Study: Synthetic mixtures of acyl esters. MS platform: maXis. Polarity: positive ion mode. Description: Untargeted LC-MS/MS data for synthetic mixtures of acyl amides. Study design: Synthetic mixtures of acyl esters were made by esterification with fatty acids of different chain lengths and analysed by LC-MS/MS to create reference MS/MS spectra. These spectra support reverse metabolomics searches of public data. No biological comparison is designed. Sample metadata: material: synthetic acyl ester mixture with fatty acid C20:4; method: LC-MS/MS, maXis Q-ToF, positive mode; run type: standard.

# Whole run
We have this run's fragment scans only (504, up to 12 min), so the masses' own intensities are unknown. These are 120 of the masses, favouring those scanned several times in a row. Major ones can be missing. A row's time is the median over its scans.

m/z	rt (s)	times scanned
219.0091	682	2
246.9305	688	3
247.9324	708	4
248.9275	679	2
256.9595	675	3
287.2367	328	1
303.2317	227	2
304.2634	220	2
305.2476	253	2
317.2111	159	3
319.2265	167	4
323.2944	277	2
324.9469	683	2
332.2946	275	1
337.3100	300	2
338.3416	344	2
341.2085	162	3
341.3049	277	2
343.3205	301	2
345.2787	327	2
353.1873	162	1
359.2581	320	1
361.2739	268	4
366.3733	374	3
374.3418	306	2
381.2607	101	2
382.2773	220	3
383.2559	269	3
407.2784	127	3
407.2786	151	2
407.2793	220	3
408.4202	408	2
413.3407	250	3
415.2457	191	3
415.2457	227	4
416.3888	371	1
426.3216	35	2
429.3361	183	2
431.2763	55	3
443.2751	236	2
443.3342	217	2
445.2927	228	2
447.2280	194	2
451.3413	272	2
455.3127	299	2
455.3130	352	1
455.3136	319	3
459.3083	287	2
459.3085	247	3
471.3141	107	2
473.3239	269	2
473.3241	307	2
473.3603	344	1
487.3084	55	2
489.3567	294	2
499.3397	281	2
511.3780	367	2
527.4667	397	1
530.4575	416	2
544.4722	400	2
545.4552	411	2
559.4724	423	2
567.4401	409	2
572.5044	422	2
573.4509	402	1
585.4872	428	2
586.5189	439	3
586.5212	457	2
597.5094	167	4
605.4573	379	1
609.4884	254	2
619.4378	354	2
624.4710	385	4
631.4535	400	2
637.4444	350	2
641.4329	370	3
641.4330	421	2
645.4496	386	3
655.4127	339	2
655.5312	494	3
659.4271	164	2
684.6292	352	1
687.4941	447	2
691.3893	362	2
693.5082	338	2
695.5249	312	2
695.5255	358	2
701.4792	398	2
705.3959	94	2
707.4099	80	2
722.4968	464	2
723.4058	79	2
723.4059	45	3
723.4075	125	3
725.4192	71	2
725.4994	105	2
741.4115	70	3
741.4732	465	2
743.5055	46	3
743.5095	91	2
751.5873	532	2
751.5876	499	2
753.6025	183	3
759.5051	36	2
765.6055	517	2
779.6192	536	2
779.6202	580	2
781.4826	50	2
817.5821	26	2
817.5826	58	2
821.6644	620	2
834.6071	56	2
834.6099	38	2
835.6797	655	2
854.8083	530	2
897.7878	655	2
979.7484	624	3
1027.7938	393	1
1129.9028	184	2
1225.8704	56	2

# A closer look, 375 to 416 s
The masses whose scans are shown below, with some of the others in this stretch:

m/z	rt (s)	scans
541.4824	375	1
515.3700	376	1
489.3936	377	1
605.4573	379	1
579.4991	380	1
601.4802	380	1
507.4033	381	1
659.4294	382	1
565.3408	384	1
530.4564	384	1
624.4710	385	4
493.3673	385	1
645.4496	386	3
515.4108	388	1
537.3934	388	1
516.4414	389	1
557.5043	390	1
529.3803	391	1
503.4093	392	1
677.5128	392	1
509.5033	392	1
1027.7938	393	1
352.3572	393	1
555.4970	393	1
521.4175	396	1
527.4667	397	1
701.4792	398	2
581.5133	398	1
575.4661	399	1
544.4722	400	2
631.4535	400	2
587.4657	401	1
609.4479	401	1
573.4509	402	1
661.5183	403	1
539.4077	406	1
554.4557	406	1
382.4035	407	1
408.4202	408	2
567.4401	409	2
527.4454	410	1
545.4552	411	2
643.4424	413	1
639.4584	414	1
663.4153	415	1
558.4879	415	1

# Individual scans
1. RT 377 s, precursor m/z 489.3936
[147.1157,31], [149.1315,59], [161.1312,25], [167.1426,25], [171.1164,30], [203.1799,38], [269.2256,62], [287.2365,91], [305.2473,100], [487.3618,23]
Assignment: *OC(CCCCCCCC)CC(=O)O with * = one 20:4 acyl chain, C31H52O4, [M+H]+ (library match).
Peak formulas, by exact mass: m/z 147.1157 C11H15+; m/z 167.1426 C11H19O+; m/z 171.1164 C13H15+; m/z 269.2256 C20H29+; m/z 287.2365 C20H31O+; m/z 305.2473 C20H33O2+

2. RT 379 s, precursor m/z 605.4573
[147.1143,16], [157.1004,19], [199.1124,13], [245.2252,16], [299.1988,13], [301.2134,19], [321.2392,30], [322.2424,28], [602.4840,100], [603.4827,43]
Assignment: Best ion formula, uncertain: C40H61O4+. Much of the strong signal is not assigned to this ion.

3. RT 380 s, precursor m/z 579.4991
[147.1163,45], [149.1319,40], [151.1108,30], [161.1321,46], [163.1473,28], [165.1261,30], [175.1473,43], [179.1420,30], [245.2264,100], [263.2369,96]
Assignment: Tentatively CCCCCCC(O)CC=CCCCCCCCC(=O)OC(CC=CCCCCCCCC(=O)O)CCCCCC or a related isomer (C36H66O5, [M+H]+). Class: Fatty Acyls.
Possible structures for C36H66O5 [M+H]+ (probability): CCCCCCC(O)CC=CCCCCCCCC(=O)OC(CC=CCCCCCCCC(=O)O)CCCCCC (0.10); CCCCCCC(CC=CCCCCCCCC(=O)O)OC(CC=CCCCCCCCC(=O)O)CCCCCC (0.07); CCCCCC=CCC(CCCCCCCCC(=O)O)OC(CC=CCCCCC)CCCCCCCCC(=O)O (0.05); 10-[(Z)-10-hydroxyoctadec-12-enoyl]oxyoctadec-12-enoic acid, CCCCCC=CCC(O)CCCCCCCCC(=O)OC(CC=CCCCCC)CCCCCCCCC(=O)O (0.04); CCCCCC=CCCC(CCCCCCCC(=O)O)OC(CCC=CCCCCC)CCCCCCCC(=O)O (0.03); other (0.71)
Peak formulas, by exact mass: m/z 147.1163 C11H15+; m/z 151.1108 C10H15O+; m/z 163.1473 C12H19+; m/z 165.1261 C11H17O+; m/z 175.1473 C13H19+; m/z 179.1420 C12H19O+; m/z 245.2264 C18H29+; m/z 263.2369 C18H31O+

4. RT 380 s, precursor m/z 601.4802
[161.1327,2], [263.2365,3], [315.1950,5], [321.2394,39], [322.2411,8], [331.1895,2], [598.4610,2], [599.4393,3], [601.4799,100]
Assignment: Comes out with scan 3, and together they fit one molecule, C36H66O5, as [M+H]+ there and [M+Na]+ here. So this ion is probably C36H66NaO5+.
Peak formulas, by exact mass: m/z 263.2365 C18H31O+; m/z 321.2394 C18H34NaO3+; m/z 601.4799 precursor

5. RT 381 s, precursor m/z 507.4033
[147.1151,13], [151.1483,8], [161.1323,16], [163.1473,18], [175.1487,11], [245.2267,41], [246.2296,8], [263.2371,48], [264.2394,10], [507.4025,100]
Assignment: Best ion formula, uncertain: C31H55O5+. This ion alone may not settle the call.
Peak formulas, by exact mass: m/z 151.1483 C11H19+; m/z 163.1473 C12H19+; m/z 263.2371 C18H31O+; m/z 507.4025 precursor

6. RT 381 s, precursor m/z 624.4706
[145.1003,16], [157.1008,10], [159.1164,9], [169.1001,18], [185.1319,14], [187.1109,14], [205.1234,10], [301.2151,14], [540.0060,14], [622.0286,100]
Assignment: By mass alone: 169.1001 C13H13+.

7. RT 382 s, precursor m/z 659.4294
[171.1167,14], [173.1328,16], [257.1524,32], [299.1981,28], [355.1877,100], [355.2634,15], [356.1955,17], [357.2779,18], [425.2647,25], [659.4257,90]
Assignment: By mass alone: 171.1167 C13H15+.

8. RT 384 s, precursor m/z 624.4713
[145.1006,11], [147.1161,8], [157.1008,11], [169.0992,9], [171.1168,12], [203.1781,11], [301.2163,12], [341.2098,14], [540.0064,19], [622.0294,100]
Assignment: By mass alone: 171.1168 C13H15+, 147.1161 C11H15+.

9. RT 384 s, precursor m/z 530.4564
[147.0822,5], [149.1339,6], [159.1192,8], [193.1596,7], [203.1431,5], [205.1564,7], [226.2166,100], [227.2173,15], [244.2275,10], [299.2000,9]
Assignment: Ranked ion formulas (unconfirmed): C34H60NO3+ 0.45.

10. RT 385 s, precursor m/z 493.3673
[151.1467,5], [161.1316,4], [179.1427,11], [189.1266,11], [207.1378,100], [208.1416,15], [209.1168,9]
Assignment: Best ion formula, uncertain: C33H49O3+.
Peak formulas, by exact mass: m/z 151.1467 C11H19+; m/z 179.1427 C12H19O+; m/z 189.1266 C13H17O+; m/z 207.1378 C13H19O2+; m/z 209.1168 C12H17O3+

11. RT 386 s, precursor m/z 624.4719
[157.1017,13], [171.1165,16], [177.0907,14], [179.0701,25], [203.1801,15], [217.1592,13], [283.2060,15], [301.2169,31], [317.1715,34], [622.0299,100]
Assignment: By mass alone: 171.1165 C13H15+.

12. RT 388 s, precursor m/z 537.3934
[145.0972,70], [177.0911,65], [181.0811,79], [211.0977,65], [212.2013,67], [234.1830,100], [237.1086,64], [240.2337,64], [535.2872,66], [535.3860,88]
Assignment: Best ion formula, uncertain: C35H53O4+.

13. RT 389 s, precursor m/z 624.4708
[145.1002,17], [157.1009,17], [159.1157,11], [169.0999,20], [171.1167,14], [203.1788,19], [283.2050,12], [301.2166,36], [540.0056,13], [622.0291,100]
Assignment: By mass alone: 171.1167 C13H15+, 169.0999 C13H13+.

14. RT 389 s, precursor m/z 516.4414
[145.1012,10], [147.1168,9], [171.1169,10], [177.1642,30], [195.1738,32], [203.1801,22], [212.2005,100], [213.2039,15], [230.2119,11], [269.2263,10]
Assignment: Ranked ion formulas (unconfirmed): C33H58NO3+ 0.73. Top candidate: [M+H]+ of C33H57NO3. If C33H58NO3+: fragments: 269.2263 C20H29+, 212.2005 C13H26NO+, 195.1738 C13H23O+, 171.1169 C13H15+, 147.1168 C11H15+.

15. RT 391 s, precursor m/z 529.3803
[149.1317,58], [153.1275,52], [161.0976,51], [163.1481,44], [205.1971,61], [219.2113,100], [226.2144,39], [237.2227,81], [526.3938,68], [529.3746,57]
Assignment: By mass alone: 163.1481 C12H19+, 153.1275 C10H17O+.

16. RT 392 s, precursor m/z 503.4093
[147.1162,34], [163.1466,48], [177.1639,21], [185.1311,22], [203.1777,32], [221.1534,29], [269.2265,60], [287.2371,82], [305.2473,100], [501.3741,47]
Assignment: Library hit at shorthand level: *OC(CCCCCCCCC)CC(=O)O with * = one 20:4 acyl chain | C32H54O4 | [M+H]+.
Peak formulas, by exact mass: m/z 147.1162 C11H15+; m/z 163.1466 C12H19+; m/z 177.1639 C13H21+; m/z 185.1311 C14H17+; m/z 203.1777 C15H23+; m/z 221.1534 C14H21O2+; m/z 269.2265 C20H29+; m/z 287.2371 C20H31O+; m/z 305.2473 C20H33O2+

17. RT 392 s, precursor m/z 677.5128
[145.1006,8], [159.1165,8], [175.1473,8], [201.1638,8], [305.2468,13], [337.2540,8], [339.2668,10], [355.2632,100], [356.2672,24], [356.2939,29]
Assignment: Best ion formula, uncertain: C44H69O5+. A better scan would help confirm this.
Peak formulas, by exact mass: m/z 175.1473 C13H19+; m/z 201.1638 C15H21+; m/z 305.2468 C20H33O2+; m/z 339.2668 C24H35O+; m/z 355.2632 C24H35O2+

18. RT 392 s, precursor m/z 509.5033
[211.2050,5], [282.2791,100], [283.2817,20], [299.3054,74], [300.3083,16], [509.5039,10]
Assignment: Ion C32H65N2O2+, likely [M+H]+ of C32H64N2O2; structure open. Class: Fatty Acyls.
Possible structures for C32H64N2O2 [M+H]+ (probability): N-[4-(tetradecanoylamino)butyl]tetradecanamide, CCCCCCCCCCCCCC(=O)NCCCCNC(=O)CCCCCCCCCCCCC (0.49); other (0.51)
Peak formulas, by exact mass: m/z 211.2050 C14H27O+; m/z 282.2791 C18H36NO+; m/z 299.3054 C18H39N2O+; m/z 509.5039 precursor

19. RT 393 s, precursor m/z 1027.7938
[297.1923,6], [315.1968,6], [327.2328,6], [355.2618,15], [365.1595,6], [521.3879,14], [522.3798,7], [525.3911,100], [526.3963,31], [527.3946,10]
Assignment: Elutes with scan 16, and together they fit one molecule, C32H54O4, as [M+H]+ there and [2M+Na]+ here. That would make the ion C64H108NaO8+.

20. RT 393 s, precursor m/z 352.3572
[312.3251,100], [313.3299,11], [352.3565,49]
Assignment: Composition C23H46NO+; not identified further.
Peak formulas, by exact mass: m/z 312.3251 C20H42NO+ (loss of C3H4); m/z 352.3565 precursor

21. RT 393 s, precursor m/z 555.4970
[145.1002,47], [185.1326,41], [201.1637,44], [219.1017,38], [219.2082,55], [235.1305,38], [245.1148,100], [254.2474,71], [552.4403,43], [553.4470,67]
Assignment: Best ion formula, uncertain: C34H67O5+. A better scan would help confirm this.

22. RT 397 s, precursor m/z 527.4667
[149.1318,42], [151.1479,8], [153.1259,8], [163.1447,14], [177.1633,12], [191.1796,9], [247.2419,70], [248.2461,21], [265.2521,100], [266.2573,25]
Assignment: Composition C32H63O5+; not identified further. Class: Fatty Acyls.
Peak formulas, by exact mass: m/z 151.1479 C11H19+; m/z 153.1259 C10H17O+; m/z 177.1633 C13H21+; m/z 191.1796 C14H23+; m/z 247.2419 C18H31+; m/z 265.2521 C18H33O+

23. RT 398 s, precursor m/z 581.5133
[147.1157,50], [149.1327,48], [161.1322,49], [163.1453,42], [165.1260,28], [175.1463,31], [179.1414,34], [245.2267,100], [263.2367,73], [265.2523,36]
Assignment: Composition C36H69O5+; not identified further.

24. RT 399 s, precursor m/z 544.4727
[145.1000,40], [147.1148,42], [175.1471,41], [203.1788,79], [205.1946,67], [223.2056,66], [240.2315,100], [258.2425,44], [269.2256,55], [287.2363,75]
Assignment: Ion C35H62NO3+, likely [M+H]+ of C35H61NO3; structure open.
Peak formulas, by exact mass: m/z 175.1471 C13H19+; m/z 203.1788 C15H23+; m/z 205.1946 C15H25+; m/z 223.2056 C15H27O+; m/z 240.2315 C15H30NO+; m/z 258.2425 C15H32NO2+; m/z 269.2256 C20H29+; m/z 287.2363 C20H31O+

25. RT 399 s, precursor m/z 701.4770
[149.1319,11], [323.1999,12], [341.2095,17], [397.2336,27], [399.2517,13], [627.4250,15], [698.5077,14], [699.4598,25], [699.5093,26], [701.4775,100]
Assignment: No annotation.

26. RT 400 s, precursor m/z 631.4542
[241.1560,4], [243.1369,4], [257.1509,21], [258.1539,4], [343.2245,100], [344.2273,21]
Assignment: Unknown.

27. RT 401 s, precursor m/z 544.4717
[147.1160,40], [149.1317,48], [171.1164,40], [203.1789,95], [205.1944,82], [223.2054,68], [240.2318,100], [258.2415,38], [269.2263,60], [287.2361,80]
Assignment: Best ion formula, uncertain: C35H62NO3+.
Peak formulas, by exact mass: m/z 147.1160 C11H15+; m/z 171.1164 C13H15+; m/z 203.1789 C15H23+; m/z 205.1944 C15H25+; m/z 223.2054 C15H27O+; m/z 240.2318 C15H30NO+; m/z 258.2415 C15H32NO2+; m/z 269.2263 C20H29+; m/z 287.2361 C20H31O+

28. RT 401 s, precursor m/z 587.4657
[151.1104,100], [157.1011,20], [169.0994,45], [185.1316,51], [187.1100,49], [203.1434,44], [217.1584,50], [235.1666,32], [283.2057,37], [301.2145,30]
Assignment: Best ion formula, uncertain: C37H63O5+.
Peak formulas, by exact mass: m/z 151.1104 C10H15O+; m/z 185.1316 C14H17+; m/z 217.1584 C15H21O+; m/z 283.2057 C20H27O+; m/z 301.2145 C20H29O2+

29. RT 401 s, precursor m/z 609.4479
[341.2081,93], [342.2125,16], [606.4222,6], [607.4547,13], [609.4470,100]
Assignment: Best ion formula, uncertain: C37H62NaO5+. This ion alone may not settle the call.
Peak formulas, by exact mass: m/z 341.2081 C20H30NaO3+; m/z 609.4470 precursor

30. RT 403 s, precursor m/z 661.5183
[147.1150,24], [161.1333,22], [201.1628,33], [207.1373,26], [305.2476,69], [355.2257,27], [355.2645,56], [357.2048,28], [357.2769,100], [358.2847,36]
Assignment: Not annotated.

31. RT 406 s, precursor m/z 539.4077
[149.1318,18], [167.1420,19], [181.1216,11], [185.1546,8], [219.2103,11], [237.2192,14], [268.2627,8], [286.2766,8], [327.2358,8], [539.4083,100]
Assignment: Best ion formula, uncertain: C33H56NaO4+. This ion alone may not settle the call.
Peak formulas, by exact mass: m/z 167.1420 C11H19O+; m/z 181.1216 C11H17O2+; m/z 219.2103 C16H27+; m/z 539.4083 precursor

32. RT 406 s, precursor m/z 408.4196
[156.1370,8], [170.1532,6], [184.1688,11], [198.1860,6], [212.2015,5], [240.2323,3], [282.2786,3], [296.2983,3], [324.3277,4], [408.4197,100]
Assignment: Tentatively CCCCCCCCC=CCCCCCCCCCCCC(=O)NCCCCC or a related isomer (C27H53NO, [M+H]+). Class: Fatty Acyls.
Peak formulas, by exact mass: m/z 156.1370 C9H18NO+; m/z 170.1532 C10H20NO+; m/z 184.1688 C11H22NO+; m/z 240.2323 C15H30NO+; m/z 282.2786 C18H36NO+; m/z 408.4197 precursor

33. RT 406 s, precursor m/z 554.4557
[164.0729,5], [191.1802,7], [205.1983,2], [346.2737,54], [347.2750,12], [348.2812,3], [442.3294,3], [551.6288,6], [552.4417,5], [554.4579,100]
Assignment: Ranked ion formulas (unconfirmed): C36H60NO3+ 0.53. Top candidate: [M+H]+ of C36H59NO3. If C36H60NO3+: fragment formulas: 442.3294 C28H44NO3+, 346.2737 C22H36NO2+.

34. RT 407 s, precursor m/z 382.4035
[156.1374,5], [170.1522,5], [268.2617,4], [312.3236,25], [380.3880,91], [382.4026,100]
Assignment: Composition C25H52NO+; not identified further.

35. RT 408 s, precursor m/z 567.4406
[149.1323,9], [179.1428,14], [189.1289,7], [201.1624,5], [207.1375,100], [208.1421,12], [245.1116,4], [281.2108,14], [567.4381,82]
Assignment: Tentatively CCCCCC=CCC=CCC=CCC=CCCCC(=O)OCCCCCCCCCCCCCCC(=O)O or a related isomer (C35H60O4, [M+Na]+). Class: Fatty Acyls. This ion alone may not settle the call.
Peak formulas, by exact mass: m/z 179.1428 C12H19O+; m/z 201.1624 C15H21+; m/z 207.1375 C13H19O2+; m/z 281.2108 C17H29O3+; m/z 567.4381 precursor

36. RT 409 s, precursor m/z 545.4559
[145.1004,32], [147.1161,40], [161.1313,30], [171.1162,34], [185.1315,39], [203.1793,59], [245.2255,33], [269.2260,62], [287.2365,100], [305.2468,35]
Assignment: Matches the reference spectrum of *OCCCCCCCCCCCCCCC(=O)O with * = one 20:4 acyl chain: C35H60O4, ion [M+H]+.
Peak formulas, by exact mass: m/z 147.1161 C11H15+; m/z 171.1162 C13H15+; m/z 185.1315 C14H17+; m/z 203.1793 C15H23+; m/z 245.2255 C18H29+; m/z 269.2260 C20H29+; m/z 287.2365 C20H31O+; m/z 305.2468 C20H33O2+

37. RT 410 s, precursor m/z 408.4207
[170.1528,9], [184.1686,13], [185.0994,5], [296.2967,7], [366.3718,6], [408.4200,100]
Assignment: Likely N-pentyldocos-11-enamide, CCCCCCCCCCC=CCCCCCCCCCC(=O)NCCCCC or a close isomer (C27H53NO, [M+H]+).
Peak formulas, by exact mass: m/z 170.1528 C10H20NO+; m/z 184.1686 C11H22NO+; m/z 366.3718 C24H48NO+ (loss of C3H6); m/z 408.4200 precursor

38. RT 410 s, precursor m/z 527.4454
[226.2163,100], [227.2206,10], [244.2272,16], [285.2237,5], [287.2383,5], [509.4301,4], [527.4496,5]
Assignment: Composition C35H59O3+; not identified further. This ion alone may not settle the call. Much of the strong signal is not assigned to this ion.

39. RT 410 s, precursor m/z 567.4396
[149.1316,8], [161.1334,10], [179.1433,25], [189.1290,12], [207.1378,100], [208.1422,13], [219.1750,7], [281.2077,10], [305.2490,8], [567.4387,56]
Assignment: Tentatively CCCCCC=CCC=CCC=CCC=CCCCC(=O)OCCCCCCCCCCCCCCC(=O)O or a related isomer (C35H60O4, [M+Na]+). Class: Fatty Acyls. This ion alone may not settle the call.
Peak formulas, by exact mass: m/z 179.1433 C12H19O+; m/z 207.1378 C13H19O2+; m/z 281.2077 C15H30NaO3+; m/z 567.4387 precursor

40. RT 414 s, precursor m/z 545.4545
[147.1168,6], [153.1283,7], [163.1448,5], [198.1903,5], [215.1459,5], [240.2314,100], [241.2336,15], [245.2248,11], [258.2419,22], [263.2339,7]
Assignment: Best ion formula, uncertain: C35H61O4+. A better scan would help confirm this. Much of the strong signal is not assigned to this ion.

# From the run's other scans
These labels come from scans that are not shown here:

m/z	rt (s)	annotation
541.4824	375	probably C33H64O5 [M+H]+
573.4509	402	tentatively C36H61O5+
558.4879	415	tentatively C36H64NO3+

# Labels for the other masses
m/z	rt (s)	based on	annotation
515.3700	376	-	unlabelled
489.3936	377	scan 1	probably C31H52O4 [M+H]+
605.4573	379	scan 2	tentatively C40H61O4+ (the spectrum may be mixed)
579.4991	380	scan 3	tentatively CCCCCCC(O)CC=CCCCCCCCC(=O)OC(CC=CCCCCCCCC(=O)O)CCCCCC or an isomer, C36H66O5 [M+H]+
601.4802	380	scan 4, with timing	probably [M+Na]+ of the molecule that gives 579.4991 (C36H66O5)
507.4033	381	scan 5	tentatively C31H55O5+
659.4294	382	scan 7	unlabelled
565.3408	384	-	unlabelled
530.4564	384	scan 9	unlabelled
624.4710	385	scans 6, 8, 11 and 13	unlabelled
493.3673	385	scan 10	tentatively C33H49O3+
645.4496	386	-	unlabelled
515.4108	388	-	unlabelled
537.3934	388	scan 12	tentatively C35H53O4+
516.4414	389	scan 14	unlabelled
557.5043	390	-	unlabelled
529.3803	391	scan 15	unlabelled
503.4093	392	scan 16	probably C32H54O4 [M+H]+
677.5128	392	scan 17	tentatively C44H69O5+
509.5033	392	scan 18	probably C32H64N2O2 [M+H]+
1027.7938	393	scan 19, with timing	probably [2M+Na]+ of the molecule that gives 503.4093 (C32H54O4)
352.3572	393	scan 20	C23H46NO+
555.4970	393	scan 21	tentatively C34H67O5+
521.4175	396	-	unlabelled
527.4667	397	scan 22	C32H63O5+
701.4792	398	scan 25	unlabelled
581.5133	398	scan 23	probably C36H69O5+
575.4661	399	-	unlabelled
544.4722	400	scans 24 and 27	probably C35H61NO3 [M+H]+
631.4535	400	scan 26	unlabelled
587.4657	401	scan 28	tentatively C37H63O5+
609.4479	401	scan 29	tentatively C37H62NaO5+
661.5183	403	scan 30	unlabelled
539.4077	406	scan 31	tentatively C33H56NaO4+
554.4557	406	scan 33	unlabelled
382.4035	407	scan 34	probably C25H52NO+
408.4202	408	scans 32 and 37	likely N-pentyldocos-11-enamide or an isomer, C27H53NO [M+H]+, usually a lab contaminant
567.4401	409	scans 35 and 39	tentatively CCCCCC=CCC=CCC=CCC=CCCCC(=O)OCCCCCCCCCCCCCCC(=O)O or an isomer, C35H60O4 [M+Na]+
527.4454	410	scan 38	probably C35H59O3+ (the spectrum may be mixed)
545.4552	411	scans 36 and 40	probably C35H60O4 [M+H]+
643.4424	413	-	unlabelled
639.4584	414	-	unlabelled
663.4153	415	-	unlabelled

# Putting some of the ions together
- At 380 s, 2 masses probably come from one molecule, tentatively CCCCCCC(O)CC=CCCCCCCCC(=O)OC(CC=CCCCCCCCC(=O)O)CCCCCC or an isomer (C36H66O5): 579.4991 [M+H]+ and 601.4802 [M+Na]+.
- At 392 s, 2 masses probably come from one molecule, C32H54O4: 503.4093 [M+H]+ and 1027.7938 [2M+Na]+.